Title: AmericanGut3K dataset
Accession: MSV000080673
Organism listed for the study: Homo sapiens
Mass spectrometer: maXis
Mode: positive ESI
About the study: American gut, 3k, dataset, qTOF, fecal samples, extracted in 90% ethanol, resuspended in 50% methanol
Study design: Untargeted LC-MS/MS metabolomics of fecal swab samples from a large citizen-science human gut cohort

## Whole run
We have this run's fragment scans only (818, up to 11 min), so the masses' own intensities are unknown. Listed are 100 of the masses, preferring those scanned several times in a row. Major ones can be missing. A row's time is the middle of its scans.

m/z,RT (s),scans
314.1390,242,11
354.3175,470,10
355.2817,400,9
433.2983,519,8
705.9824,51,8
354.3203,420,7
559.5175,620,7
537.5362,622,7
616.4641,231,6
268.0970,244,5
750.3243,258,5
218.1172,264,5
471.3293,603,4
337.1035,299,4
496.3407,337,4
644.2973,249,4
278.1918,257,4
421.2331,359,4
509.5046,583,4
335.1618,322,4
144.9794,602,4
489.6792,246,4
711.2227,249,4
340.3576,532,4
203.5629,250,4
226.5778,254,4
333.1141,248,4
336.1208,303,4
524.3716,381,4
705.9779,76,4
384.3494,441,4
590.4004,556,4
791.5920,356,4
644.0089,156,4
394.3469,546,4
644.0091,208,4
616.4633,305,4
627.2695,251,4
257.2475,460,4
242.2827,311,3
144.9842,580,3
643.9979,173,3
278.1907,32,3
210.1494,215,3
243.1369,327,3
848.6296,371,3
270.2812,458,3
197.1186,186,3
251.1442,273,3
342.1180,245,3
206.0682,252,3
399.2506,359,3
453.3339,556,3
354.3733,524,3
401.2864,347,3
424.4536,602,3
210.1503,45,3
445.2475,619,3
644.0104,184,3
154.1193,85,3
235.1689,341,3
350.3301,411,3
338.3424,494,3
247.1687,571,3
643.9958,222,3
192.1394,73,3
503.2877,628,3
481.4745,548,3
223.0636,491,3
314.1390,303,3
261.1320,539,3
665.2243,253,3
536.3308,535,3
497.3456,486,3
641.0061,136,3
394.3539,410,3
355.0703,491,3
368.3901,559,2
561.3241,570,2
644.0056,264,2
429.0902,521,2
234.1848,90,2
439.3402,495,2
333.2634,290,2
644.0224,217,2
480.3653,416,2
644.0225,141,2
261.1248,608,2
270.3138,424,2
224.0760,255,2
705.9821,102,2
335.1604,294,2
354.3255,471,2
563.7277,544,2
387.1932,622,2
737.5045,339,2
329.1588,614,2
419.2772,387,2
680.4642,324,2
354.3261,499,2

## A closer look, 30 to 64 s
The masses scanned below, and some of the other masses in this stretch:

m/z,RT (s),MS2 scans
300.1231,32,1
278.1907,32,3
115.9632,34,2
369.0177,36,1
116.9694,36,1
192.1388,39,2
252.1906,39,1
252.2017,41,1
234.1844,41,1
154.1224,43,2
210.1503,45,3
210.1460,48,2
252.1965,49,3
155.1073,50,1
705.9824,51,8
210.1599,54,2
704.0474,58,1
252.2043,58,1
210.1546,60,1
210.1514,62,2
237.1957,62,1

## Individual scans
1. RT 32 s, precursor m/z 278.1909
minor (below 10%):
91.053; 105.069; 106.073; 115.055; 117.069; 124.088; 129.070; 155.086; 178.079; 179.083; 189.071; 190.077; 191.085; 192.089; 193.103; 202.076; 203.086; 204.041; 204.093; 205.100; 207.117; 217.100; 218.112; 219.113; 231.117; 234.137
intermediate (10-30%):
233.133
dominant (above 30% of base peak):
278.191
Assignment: Ion formula C20H24N+; adduct and structure open. Estimated probability 1.00. Likely class: Dibenzocycloheptenes.
Assigned peaks:
- 278.191 C20H24N+ (precursor)
- 233.133 C18H17+ (loss of C2H7N)
- 207.117 C16H15+ (loss of C4H9N)
- 205.100 C16H13+ (loss of C4H11N)
- 204.093 C16H12+•
- 191.085 C15H11+ (loss of C5H13N)
- 155.086 C12H11+
- 129.070 C10H9+
- 117.069 C9H9+
- 105.069 C8H9+
- 91.053 C7H7+

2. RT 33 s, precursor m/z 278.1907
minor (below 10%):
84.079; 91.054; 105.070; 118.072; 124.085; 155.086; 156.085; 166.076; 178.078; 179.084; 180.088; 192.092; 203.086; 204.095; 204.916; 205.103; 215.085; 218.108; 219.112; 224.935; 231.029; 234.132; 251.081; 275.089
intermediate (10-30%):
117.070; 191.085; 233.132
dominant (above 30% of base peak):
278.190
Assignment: Ion formula C20H24N+; adduct and structure open. Estimated probability 1.00. Likely class: Dibenzocycloheptenes.
Assigned peaks:
- 278.190 C20H24N+ (precursor)
- 233.132 C18H17+ (loss of C2H7N)
- 218.108 C17H14+•
- 192.092 C15H12+•
- 191.085 C15H11+ (loss of C5H13N)
- 178.078 C14H10+•
- 155.086 C12H11+
- 117.070 C9H9+
- 105.070 C8H9+
- 91.054 C7H7+

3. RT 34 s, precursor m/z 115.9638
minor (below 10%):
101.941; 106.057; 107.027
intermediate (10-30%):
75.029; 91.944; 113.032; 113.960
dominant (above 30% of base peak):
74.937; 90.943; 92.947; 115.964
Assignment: Reads as inorganic or metal-containing ion. Estimated probability 0.80.

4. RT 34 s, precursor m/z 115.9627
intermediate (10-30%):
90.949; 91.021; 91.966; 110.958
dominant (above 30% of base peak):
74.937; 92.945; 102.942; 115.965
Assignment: Reads as inorganic or metal-containing ion. Estimated probability 0.80.

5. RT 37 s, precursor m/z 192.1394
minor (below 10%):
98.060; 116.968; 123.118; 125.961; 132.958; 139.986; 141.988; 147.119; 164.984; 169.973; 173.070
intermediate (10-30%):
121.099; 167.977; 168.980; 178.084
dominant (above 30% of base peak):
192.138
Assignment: Best ion formula, uncertain: C12H18NO+. A better scan would help confirm this.

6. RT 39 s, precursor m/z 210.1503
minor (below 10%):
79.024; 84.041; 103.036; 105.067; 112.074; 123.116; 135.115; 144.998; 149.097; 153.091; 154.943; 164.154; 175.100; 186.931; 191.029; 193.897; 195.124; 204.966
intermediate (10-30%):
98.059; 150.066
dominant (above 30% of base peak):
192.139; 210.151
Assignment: Ion formula C12H20NO2+; adduct and structure open. A better scan would help confirm this.

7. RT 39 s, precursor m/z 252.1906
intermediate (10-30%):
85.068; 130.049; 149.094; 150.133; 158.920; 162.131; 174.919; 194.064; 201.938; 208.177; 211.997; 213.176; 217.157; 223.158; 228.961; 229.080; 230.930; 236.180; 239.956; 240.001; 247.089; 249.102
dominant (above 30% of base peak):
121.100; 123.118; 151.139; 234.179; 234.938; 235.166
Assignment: Precursor loses H2O to 234.179. No confident formula. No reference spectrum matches.

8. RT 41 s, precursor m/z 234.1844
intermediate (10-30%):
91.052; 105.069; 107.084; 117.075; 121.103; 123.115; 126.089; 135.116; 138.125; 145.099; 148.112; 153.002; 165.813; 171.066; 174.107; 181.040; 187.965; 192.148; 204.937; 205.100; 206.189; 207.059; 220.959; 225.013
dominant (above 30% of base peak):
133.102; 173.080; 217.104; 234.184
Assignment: Likely formula C15H23NO ([M+H]+, ion C15H24NO+). Some main peaks are unassigned, so the spectrum may be mixed.

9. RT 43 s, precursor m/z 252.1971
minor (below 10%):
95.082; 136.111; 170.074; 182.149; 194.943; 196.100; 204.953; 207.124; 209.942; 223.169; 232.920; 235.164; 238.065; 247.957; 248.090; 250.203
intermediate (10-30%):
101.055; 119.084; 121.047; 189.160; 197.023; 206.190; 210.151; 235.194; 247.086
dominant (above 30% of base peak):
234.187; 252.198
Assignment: Precursor loses H2O to 234.187, CH2O2 to 206.190. Small ions: 136.111 C9H14N+. No confident formula. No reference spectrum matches.

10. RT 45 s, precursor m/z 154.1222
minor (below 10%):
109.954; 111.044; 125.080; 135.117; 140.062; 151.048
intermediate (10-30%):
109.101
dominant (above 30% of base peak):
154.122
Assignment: Ion formula C9H16NO+; adduct and structure open.

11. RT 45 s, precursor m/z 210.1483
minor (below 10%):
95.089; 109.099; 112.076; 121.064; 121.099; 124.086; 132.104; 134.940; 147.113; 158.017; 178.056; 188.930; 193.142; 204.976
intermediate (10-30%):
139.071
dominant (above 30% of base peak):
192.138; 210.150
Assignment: Likely formula C12H19NO2 ([M+H]+, ion C12H20NO2+). Estimated probability 0.87.
Chance of each structure for C12H19NO2 [M+H]+:
- 16% Bamethan, CCCCNCC(O)c1ccc(O)cc1
- 84% none of these
Assigned peaks:
- 210.150 C12H20NO2+ (precursor)
- 192.138 C12H18NO+ (loss of H2O)
- 121.064 C8H9O+ (loss of C4H11NO)
- 112.076 C6H10NO+ (loss of C6H10O)

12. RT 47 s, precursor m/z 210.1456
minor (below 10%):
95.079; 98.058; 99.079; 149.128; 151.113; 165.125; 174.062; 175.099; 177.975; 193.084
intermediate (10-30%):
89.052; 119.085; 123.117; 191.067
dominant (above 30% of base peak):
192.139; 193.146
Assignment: Small ions: 149.128 C6H17N2O2+. No confident formula. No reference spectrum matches.

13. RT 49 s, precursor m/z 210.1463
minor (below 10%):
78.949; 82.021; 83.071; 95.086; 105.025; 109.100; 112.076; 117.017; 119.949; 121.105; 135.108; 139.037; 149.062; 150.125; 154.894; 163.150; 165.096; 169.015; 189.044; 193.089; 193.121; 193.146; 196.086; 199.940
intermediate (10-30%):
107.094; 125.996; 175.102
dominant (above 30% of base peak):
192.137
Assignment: Small ions: 109.100 C8H13+. No confident formula. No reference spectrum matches.

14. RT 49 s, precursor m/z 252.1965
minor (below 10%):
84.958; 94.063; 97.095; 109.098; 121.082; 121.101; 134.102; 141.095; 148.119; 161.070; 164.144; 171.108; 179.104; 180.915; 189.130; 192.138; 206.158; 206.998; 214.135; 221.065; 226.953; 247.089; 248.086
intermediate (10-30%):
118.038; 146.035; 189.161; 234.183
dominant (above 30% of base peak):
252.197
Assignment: Best ion formula, uncertain: C15H26NO2+.

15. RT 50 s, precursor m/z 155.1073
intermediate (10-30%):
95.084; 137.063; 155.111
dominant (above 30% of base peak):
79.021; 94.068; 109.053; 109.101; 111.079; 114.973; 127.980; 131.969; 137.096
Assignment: Best ion formula, uncertain: C9H15O2+.

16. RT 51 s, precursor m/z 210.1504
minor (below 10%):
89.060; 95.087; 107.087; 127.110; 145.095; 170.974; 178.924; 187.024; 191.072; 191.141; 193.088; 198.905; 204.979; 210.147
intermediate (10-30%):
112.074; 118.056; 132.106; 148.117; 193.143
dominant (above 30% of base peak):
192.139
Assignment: Precursor loses H2O to 192.139. Small ions: 89.060 C4H9O2+. No confident formula. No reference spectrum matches.

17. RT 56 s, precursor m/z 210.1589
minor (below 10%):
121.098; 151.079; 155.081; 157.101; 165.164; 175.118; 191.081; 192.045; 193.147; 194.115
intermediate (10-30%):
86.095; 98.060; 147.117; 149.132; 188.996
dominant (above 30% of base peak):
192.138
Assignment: No confident formula. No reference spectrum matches.

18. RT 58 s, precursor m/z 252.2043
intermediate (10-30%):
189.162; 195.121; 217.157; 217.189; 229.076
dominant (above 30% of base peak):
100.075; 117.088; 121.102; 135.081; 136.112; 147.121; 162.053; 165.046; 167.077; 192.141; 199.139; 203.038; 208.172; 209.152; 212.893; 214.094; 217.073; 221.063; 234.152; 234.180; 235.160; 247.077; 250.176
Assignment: No confident formula. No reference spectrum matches.

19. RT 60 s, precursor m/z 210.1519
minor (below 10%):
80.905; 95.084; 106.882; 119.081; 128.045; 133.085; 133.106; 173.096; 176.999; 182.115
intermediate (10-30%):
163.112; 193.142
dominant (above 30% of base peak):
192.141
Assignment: Precursor loses H2O to 192.141. No confident formula. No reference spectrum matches.

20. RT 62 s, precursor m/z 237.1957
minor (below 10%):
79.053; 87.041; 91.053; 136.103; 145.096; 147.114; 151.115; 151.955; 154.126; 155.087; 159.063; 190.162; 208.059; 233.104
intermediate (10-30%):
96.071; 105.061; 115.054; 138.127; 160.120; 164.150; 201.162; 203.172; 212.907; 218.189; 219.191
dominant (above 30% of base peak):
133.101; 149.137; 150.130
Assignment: Best ion formula, uncertain: C14H25N2O+.

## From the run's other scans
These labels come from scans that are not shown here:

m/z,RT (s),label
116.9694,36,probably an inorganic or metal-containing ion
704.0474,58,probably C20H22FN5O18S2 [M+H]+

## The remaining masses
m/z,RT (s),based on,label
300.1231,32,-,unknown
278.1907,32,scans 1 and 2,C20H24N+
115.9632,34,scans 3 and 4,probably an inorganic or metal-containing ion
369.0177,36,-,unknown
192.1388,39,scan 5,tentatively C12H18NO+
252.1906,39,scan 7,unknown
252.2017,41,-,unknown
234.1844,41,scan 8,probably C15H23NO [M+H]+ (the spectrum may be mixed)
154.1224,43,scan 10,probably C9H16NO+
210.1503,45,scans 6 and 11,probably C12H19NO2 [M+H]+
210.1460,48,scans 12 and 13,unknown
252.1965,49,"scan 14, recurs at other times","tentatively C15H26NO2+ (perhaps background, or a peak's tail)"
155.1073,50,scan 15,tentatively C9H15O2+
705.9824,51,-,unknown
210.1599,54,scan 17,unknown
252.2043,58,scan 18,unknown
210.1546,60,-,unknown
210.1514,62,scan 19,unknown
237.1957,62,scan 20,tentatively C14H25N2O+